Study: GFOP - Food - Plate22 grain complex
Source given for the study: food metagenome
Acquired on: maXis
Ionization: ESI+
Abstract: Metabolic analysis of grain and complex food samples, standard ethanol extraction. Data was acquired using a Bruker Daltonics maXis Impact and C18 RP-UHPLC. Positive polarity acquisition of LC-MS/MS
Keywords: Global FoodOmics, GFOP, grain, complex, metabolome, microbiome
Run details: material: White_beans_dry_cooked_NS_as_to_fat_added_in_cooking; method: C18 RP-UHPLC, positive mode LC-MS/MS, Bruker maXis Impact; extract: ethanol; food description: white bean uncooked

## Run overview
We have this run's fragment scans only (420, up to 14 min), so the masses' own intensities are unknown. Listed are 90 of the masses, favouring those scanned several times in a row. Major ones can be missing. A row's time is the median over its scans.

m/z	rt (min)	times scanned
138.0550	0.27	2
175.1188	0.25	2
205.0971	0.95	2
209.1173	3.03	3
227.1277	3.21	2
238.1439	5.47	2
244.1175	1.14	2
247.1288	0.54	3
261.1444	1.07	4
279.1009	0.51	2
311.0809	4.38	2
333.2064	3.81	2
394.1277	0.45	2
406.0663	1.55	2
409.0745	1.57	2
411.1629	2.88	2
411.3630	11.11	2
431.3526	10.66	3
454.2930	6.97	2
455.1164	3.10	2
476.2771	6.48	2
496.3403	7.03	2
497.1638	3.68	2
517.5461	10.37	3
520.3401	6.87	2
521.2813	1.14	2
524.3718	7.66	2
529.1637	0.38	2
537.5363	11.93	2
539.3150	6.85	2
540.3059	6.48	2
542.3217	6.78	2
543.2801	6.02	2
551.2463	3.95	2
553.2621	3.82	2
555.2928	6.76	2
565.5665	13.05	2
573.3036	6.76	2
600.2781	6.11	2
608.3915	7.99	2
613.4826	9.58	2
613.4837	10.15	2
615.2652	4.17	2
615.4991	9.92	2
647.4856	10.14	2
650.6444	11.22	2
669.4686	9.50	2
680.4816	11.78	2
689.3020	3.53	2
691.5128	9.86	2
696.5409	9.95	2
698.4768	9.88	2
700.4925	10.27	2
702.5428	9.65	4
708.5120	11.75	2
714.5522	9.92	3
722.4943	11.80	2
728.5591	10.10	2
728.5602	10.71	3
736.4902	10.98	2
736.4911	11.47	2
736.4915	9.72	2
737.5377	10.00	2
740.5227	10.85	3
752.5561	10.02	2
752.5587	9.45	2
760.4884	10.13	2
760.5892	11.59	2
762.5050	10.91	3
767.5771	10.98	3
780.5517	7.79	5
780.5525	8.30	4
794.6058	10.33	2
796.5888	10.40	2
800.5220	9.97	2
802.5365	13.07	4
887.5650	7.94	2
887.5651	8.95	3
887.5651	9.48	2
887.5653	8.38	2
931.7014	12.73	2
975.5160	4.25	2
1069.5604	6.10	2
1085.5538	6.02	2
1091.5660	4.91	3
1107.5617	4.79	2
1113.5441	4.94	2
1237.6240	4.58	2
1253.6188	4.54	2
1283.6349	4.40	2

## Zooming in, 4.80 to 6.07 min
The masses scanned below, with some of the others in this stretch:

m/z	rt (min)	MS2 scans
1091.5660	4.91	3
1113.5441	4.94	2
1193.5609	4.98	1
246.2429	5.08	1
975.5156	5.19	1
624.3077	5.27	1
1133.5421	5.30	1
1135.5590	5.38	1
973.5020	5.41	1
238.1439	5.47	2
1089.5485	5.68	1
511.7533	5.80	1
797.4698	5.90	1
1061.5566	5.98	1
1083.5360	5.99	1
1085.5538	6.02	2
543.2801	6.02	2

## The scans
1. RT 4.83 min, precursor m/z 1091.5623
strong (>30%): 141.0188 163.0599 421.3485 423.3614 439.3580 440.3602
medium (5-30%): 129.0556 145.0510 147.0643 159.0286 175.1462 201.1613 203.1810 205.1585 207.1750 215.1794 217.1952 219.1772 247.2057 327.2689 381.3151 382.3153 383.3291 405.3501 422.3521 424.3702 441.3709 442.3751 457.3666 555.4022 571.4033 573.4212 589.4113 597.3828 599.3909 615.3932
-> Ion C53H87O23+, likely [M+H]+ of C53H86O23; structure open. A better scan would help confirm this.
Structure candidates for C53H86O23 [M+H]+, most likely first:
- CC1(C)CC(OC2OCC(O)C(O)C2O)C2(C)CCC3(C)C(=CCC4C5(C)CCC(OC6OC(C(=O)O)C(O)C(O)C6OC6OC(CO)C(O)C(O)C6OC6OC(CO)C(O)C(O)C6O)C(C)(CO)C5CCC43C)C2C1 (in silico) 8%
- CC1(C)CC2C3=CCC4C5(C)CCC(OC6OC(C(=O)O)C(O)C(O)C6OC6OC(CO)C(O)C(O)C6OC6OC(CO)C(O)C(O)C6O)C(C)(CO)C5CCC4(C)C3(C)CCC2(C)CC1OC1OCC(O)C(O)C1O 8%
- none of these 84%
Peaks:
- 129.0556 = C6H9O3+
- 141.0188 = C6H5O4+
- 159.0286 = C6H7O5+
- 163.0599 = C6H11O5+
- 205.1585 = C14H21O+
- 207.1750 = C14H23O+
- 215.1794 = C16H23+
- 217.1952 = C16H25+
- 247.2057 = C17H27O+
- 327.2689 = C23H35O+
- 381.3151 = C27H41O+
- 421.3485 = C30H45O+
- 423.3614 = C30H47O+
- 424.3702 = C30H48O+•
- 439.3580 = C30H47O2+
- 457.3666 = C30H49O3+

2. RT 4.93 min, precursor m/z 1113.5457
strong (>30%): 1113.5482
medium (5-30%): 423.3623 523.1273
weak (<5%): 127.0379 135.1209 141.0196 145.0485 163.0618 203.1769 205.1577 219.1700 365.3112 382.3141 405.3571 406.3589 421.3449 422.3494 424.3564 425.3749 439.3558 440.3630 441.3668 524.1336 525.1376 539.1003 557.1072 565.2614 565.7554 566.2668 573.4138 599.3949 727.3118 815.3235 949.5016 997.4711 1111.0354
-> Appears at about the same time as scan 1, and together they fit one molecule, C53H86O23, as [M+H]+ there and [M+Na]+ here. That would make the ion C53H86NaO23+.

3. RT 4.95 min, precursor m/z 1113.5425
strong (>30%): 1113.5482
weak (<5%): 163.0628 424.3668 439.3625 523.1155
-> Elutes with scan 1, and together they fit one molecule, C53H86O23, as [M+H]+ there and [M+Na]+ here. So this ion is probably C53H86NaO23+.

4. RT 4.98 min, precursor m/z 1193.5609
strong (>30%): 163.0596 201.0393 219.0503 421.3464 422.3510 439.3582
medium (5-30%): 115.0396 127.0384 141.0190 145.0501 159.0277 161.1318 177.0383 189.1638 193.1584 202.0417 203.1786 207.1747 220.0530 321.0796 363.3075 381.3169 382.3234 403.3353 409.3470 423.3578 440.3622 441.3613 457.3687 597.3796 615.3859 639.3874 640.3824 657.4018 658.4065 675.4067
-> The ion is C56H89O27+.
Peaks:
- 115.0396 = C5H7O3+
- 127.0384 = C6H7O3+
- 141.0190 = C6H5O4+
- 145.0501 = C6H9O4+
- 161.1318 = C12H17+
- 163.0596 = C6H11O5+
- 189.1638 = C14H21+
- 193.1584 = C13H21O+
- 201.0393 = C8H9O6+
- 207.1747 = C14H23O+
- 219.0503 = C8H11O7+
- 381.3169 = C27H41O+
- 382.3234 = C27H42O+•
- 403.3353 = C30H43+
- 409.3470 = C29H45O+
- 421.3464 = C30H45O+
- 439.3582 = C30H47O2+
- 457.3687 = C30H49O3+

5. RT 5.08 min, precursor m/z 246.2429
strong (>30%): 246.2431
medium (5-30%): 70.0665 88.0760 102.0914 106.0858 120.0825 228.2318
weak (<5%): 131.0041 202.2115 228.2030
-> The ion is C14H32NO2+.
Peaks:
- 228.2318 = C14H30NO+ loss of H2O
- 246.2431 = precursor

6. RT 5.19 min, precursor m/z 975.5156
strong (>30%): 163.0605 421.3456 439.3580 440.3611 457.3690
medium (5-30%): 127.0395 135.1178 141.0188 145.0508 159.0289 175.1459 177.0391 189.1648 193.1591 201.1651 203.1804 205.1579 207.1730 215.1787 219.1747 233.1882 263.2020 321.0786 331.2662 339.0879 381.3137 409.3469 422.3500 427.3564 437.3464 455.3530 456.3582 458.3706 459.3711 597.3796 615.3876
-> Ion C48H79O20+, likely [M+H]+ of C48H78O20; structure open.
Peaks:
- 127.0395 = C6H7O3+
- 135.1178 = C10H15+
- 141.0188 = C6H5O4+
- 159.0289 = C6H7O5+
- 163.0605 = C6H11O5+
- 177.0391 = C6H9O6+
- 189.1648 = C14H21+
- 193.1591 = C13H21O+
- 201.1651 = C15H21+
- 203.1804 = C15H23+
- 219.1747 = C15H23O+
- 263.2020 = C17H27O2+
- 339.0879 = C19H15O6+
- 409.3469 = C29H45O+
- 421.3456 = C30H45O+
- 427.3564 = C29H47O2+
- 437.3464 = C23H49O7+
- 439.3580 = C30H47O2+
- 455.3530 = C30H47O3+
- 457.3690 = C30H49O3+
- 597.3796 = C36H53O7+

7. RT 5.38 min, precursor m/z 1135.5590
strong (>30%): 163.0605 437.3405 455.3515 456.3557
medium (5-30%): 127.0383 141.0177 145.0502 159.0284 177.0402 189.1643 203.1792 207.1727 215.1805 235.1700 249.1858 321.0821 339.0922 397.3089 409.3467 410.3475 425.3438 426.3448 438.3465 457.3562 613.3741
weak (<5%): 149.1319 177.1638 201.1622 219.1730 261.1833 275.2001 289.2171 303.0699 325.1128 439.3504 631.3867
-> Ion C54H87O25+, likely [M+H]+ of C54H86O25; structure open. Class: Prenol lipids.
Peaks:
- 127.0383 = C6H7O3+
- 141.0177 = C6H5O4+
- 145.0502 = C6H9O4+
- 159.0284 = C6H7O5+
- 163.0605 = C6H11O5+
- 177.0402 = C6H9O6+
- 189.1643 = C14H21+
- 203.1792 = C15H23+
- 215.1805 = C16H23+
- 235.1700 = C15H23O2+
- 249.1858 = C16H25O2+
- 289.2171 = C19H29O2+
- 321.0821 = C12H17O10+
- 325.1128 = C12H21O10+
- 339.0922 = C12H19O11+
- 409.3467 = C29H45O+
- 437.3405 = C30H45O2+
- 455.3515 = C30H47O3+

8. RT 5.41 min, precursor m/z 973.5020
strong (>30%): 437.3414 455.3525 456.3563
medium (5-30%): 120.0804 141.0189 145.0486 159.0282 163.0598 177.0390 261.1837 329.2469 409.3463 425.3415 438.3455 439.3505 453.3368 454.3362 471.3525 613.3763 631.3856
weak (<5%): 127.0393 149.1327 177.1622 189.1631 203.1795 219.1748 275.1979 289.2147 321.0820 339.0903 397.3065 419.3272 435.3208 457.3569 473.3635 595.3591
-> Tentatively CC1(C)CCC2(C(=O)OC3OC(CO)C(O)C(O)C3O)CCC3(C)C(=CCC4C5(C)CCC(OC6OC(C(=O)O)C(O)C(O)C6OC6OC(CO)C(O)C(O)C6O)C(C)(CO)C5CCC43C)C2C1 or a related isomer (C48H76O20, [M+H]+).
Peaks:
- 141.0189 = C6H5O4+
- 159.0282 = C6H7O5+
- 163.0598 = C6H11O5+
- 177.0390 = C6H9O6+
- 203.1795 = C15H23+
- 219.1748 = C15H23O+
- 329.2469 = C22H33O2+
- 409.3463 = C29H45O+
- 425.3415 = C29H45O2+
- 437.3414 = C30H45O2+
- 453.3368 = C30H45O3+
- 455.3525 = C30H47O3+
- 613.3763 = C36H53O8+
- 631.3856 = C36H55O9+

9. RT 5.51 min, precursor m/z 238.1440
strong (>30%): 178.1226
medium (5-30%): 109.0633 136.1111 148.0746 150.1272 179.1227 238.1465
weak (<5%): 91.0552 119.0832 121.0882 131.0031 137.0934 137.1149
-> Ion C13H20NO3+, likely [M+H]+ of C13H19NO3; structure open. A better scan would help confirm this.
Peaks:
- 150.1272 = C10H16N+ loss of C3H4O3
- 178.1226 = C11H16NO+ loss of C2H4O2
- 238.1465 = precursor

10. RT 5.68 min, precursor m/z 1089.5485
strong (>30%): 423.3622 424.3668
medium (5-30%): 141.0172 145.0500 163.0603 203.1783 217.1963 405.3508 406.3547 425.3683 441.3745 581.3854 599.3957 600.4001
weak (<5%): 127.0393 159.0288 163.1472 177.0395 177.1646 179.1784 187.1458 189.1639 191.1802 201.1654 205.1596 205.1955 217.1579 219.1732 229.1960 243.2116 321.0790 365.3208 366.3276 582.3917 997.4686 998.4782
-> The ion is C53H85O23+.
Peaks:
- 145.0500 = C6H9O4+
- 159.0288 = C6H7O5+
- 163.0603 = C6H11O5+
- 217.1963 = C16H25+
- 365.3208 = C27H41+
- 405.3508 = C30H45+
- 423.3622 = C30H47O+
- 441.3745 = C30H49O2+
- 599.3957 = C36H55O7+

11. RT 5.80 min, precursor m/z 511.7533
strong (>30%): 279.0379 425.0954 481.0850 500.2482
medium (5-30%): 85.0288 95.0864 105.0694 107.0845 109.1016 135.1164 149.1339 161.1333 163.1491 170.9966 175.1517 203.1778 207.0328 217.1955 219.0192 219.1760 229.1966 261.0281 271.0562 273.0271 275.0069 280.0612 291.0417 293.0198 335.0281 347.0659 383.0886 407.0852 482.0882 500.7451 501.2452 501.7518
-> Low-mass fragments fit 161.1333 C12H17+, 109.1016 C8H13+, 85.0288 C4H5O2+.

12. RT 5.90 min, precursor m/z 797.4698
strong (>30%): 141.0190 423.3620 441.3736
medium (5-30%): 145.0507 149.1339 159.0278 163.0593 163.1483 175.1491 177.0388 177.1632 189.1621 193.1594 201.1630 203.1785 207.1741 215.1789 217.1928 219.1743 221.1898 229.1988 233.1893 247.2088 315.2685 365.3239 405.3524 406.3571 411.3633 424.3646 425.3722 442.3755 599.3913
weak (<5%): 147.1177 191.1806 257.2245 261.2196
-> Tentatively Soyasaponin III, CC1(C)CC(O)C2(C)CCC3(C)C(=CCC4C5(C)CCC(OC6OC(C(=O)O)C(O)C(O)C6OC6OC(CO)C(O)C(O)C6O)C(C)(CO)C5CCC43C)C2C1 or a related isomer (C42H68O14, [M+H]+). Class: Prenol lipids.
Peaks:
- 141.0190 = C6H5O4+
- 145.0507 = C6H9O4+
- 147.1177 = C11H15+
- 163.1483 = C12H19+
- 175.1491 = C13H19+
- 177.0388 = C6H9O6+
- 177.1632 = C13H21+
- 191.1806 = C14H23+
- 193.1594 = C13H21O+
- 207.1741 = C14H23O+
- 215.1789 = C16H23+
- 219.1743 = C15H23O+
- 221.1898 = C15H25O+
- 315.2685 = C22H35O+
- 405.3524 = C30H45+
- 411.3633 = C29H47O+
- 423.3620 = C30H47O+
- 441.3736 = C30H49O2+

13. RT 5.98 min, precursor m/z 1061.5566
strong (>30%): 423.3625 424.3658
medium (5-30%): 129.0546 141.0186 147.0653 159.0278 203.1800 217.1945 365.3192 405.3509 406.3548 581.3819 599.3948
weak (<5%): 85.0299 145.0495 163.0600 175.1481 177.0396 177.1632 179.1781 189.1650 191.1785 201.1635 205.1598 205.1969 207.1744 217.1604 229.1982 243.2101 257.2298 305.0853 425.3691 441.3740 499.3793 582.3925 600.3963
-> Ion C52H85O22+, likely [M+H]+ of C52H84O22; structure open.
Peaks:
- 129.0546 = C6H9O3+
- 141.0186 = C6H5O4+
- 147.0653 = C6H11O4+
- 163.0600 = C6H11O5+
- 177.1632 = C13H21+
- 203.1800 = C15H23+
- 217.1945 = C16H25+
- 405.3509 = C30H45+
- 423.3625 = C30H47O+
- 441.3740 = C30H49O2+
- 599.3948 = C36H55O7+

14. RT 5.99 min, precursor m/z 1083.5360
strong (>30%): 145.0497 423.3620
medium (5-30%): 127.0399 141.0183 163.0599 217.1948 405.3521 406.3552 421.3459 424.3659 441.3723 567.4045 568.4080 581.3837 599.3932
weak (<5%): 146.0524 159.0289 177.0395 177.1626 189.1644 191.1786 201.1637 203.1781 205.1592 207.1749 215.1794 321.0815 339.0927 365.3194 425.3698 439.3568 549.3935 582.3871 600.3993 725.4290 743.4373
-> Appears at about the same time as scan 13, and together they fit one molecule, C52H84O22, as [M+H]+ there and [M+Na]+ here. That would make the ion C52H84NaO22+.
Peaks:
- 127.0399 = C6H7O3+
- 141.0183 = C6H5O4+
- 145.0497 = C6H9O4+
- 163.0599 = C6H11O5+
- 217.1948 = C16H25+
- 321.0815 = C12H17O10+
- 405.3521 = C30H45+

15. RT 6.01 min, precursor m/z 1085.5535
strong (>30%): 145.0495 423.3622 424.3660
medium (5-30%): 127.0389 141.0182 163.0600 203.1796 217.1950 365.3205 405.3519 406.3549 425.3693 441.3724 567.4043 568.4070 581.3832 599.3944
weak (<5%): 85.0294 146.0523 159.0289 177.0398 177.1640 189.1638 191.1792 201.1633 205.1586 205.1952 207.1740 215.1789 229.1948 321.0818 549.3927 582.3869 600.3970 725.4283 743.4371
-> [M+H]+ of C54H84O22; probably CC1=C(O)C(=O)CC(OC2CC(C)(C)CC3C4=CCC5C6(C)CCC(OC7OC(C(=O)O)C(O)C(O)C7OC7OC(CO)C(O)C(O)C7OC7OC(CO)C(O)C(O)C7O)C(C)(CO)C6CCC5(C)C4(C)CCC23C)O1 or a near isomer. Class: Prenol lipids.
Peaks:
- 127.0389 = C6H7O3+
- 141.0182 = C6H5O4+
- 145.0495 = C6H9O4+
- 163.0600 = C6H11O5+
- 201.1633 = C15H21+
- 203.1796 = C15H23+
- 217.1950 = C16H25+
- 365.3205 = C27H41+
- 405.3519 = C30H45+
- 423.3622 = C30H47O+
- 441.3724 = C30H49O2+
- 599.3944 = C36H55O7+

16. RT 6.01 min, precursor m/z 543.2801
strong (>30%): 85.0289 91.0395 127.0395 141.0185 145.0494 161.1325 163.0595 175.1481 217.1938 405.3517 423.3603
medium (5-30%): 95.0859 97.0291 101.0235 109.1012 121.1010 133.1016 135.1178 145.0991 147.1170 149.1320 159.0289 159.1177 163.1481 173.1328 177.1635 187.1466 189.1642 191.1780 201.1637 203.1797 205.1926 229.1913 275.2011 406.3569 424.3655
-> Ion formula probably C27H43O11+. This spectrum alone may not be enough to confirm it.
Structure candidates for C27H42O11 [M+H]+, most likely first:
- Cortolone-3-glucuronide, CC12CC(OC3OC(C(=O)O)C(O)C(O)C3O)CCC1CCC1C2C(=O)CC2(C)C1CCC2(O)C(O)CO 18%
- CC12CCC(OC3OC(C(=O)O)C(O)C(O)C3O)CC1CCC1C2C(=O)CC2(C)C1CCC2(O)C(O)CO 10%
- none of these 72%
Peaks:
- 85.0289 = C4H5O2+
- 91.0395 = C3H7O3+
- 95.0859 = C7H11+
- 97.0291 = C5H5O2+
- 101.0235 = C4H5O3+
- 109.1012 = C8H13+
- 121.1010 = C9H13+
- 127.0395 = C6H7O3+
- 133.1016 = C10H13+
- 135.1178 = C10H15+
- 141.0185 = C6H5O4+
- 145.0494 = C6H9O4+
- 147.1170 = C11H15+
- 149.1320 = C11H17+
- 159.0289 = C6H7O5+
- 159.1177 = C12H15+
- 161.1325 = C12H17+
- 163.0595 = C6H11O5+
- 163.1481 = C12H19+
- 173.1328 = C13H17+
- 175.1481 = C13H19+
- 177.1635 = C13H21+
- 189.1642 = C14H21+
- 201.1637 = C15H21+
- 203.1797 = C15H23+
- 275.2011 = C18H27O2+

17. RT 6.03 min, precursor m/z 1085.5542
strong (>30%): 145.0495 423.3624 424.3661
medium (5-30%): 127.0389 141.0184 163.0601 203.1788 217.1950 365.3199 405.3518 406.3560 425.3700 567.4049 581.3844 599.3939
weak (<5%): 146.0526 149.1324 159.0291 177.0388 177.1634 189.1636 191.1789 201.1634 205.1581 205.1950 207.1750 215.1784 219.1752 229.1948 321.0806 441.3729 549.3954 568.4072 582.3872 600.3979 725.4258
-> [M+H]+ of C54H84O22; probably CC1=C(O)C(=O)CC(OC2CC(C)(C)CC3C4=CCC5C6(C)CCC(OC7OC(C(=O)O)C(O)C(O)C7OC7OC(CO)C(O)C(O)C7OC7OC(CO)C(O)C(O)C7O)C(C)(CO)C6CCC5(C)C4(C)CCC23C)O1 or a near isomer. Class: Prenol lipids.
Peaks:
- 127.0389 = C6H7O3+
- 141.0184 = C6H5O4+
- 145.0495 = C6H9O4+
- 159.0291 = C6H7O5+
- 163.0601 = C6H11O5+
- 177.1634 = C13H21+
- 189.1636 = C14H21+
- 201.1634 = C15H21+
- 203.1788 = C15H23+
- 217.1950 = C16H25+
- 365.3199 = C27H41+
- 405.3518 = C30H45+
- 423.3624 = C30H47O+
- 441.3729 = C30H49O2+
- 599.3939 = C36H55O7+

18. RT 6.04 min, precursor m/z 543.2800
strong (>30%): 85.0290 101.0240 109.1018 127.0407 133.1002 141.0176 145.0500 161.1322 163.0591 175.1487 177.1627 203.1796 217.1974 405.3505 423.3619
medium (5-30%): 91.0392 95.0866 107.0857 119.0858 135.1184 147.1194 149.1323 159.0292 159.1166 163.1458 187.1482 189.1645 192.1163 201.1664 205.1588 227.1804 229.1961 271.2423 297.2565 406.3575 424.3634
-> Ion formula probably C27H43O11+. This spectrum alone may not be enough to confirm it.
Structure candidates for C27H42O11 [M+H]+, most likely first:
- Cortolone-3-glucuronide, CC12CC(OC3OC(C(=O)O)C(O)C(O)C3O)CCC1CCC1C2C(=O)CC2(C)C1CCC2(O)C(O)CO 18%
- CC12CCC(OC3OC(C(=O)O)C(O)C(O)C3O)CC1CCC1C2C(=O)CC2(C)C1CCC2(O)C(O)CO 10%
- none of these 72%
Peaks:
- 85.0290 = C4H5O2+
- 91.0392 = C3H7O3+
- 95.0866 = C7H11+
- 101.0240 = C4H5O3+
- 107.0857 = C8H11+
- 109.1018 = C8H13+
- 119.0858 = C9H11+
- 141.0176 = C6H5O4+
- 145.0500 = C6H9O4+
- 149.1323 = C11H17+
- 159.0292 = C6H7O5+
- 159.1166 = C12H15+
- 161.1322 = C12H17+
- 175.1487 = C13H19+
- 187.1482 = C14H19+
- 189.1645 = C14H21+
- 203.1796 = C15H23+
- 205.1588 = C14H21O+
- 227.1804 = C17H23+
- 229.1961 = C17H25+
- 271.2423 = C20H31+

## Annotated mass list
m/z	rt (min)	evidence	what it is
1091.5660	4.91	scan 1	probably C53H86O23 [M+H]+
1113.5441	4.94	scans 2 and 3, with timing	probably [M+Na]+ of the molecule that gives 1091.5660 (C53H86O23)
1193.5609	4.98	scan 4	C56H89O27+
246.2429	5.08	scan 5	C14H32NO2+
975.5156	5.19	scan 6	probably C48H78O20 [M+H]+
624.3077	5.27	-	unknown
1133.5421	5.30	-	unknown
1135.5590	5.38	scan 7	probably C54H86O25 [M+H]+
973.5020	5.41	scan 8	tentatively CC1(C)CCC2(C(=O)OC3OC(CO)C(O)C(O)C3O)CCC3(C)C(=CCC4C5(C)CCC(OC6OC(C(=O)O)C(O)C(O)C6OC6OC(CO)C(O)C(O)C6O)C(C)(CO)C5CCC43C)C2C1 or an isomer, C48H76O20 [M+H]+
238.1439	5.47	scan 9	probably C13H19NO3 [M+H]+
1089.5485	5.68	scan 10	C53H85O23+
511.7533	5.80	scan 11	unknown
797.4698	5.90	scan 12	tentatively Soyasaponin III or an isomer, C42H68O14 [M+H]+
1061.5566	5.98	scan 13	probably C52H84O22 [M+H]+
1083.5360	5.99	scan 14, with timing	probably [M+Na]+ of the molecule that gives 1061.5566 (C52H84O22)
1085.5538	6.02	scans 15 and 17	likely CC1=C(O)C(=O)CC(OC2CC(C)(C)CC3C4=CCC5C6(C)CCC(OC7OC(C(=O)O)C(O)C(O)C7OC7OC(CO)C(O)C(O)C7OC7OC(CO)C(O)C(O)C7O)C(C)(CO)C6CCC5(C)C4(C)CCC23C)O1 or an isomer, C54H84O22 [M+H]+
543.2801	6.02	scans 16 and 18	tentatively C27H43O11+

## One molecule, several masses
- At 4.91 min, 2 masses probably come from one molecule, C53H86O23: 1091.5660 [M+H]+ and 1113.5441 [M+Na]+.
- At 5.98 min, 2 masses probably come from one molecule, C52H84O22: 1061.5566 [M+H]+ and 1083.5360 [M+Na]+.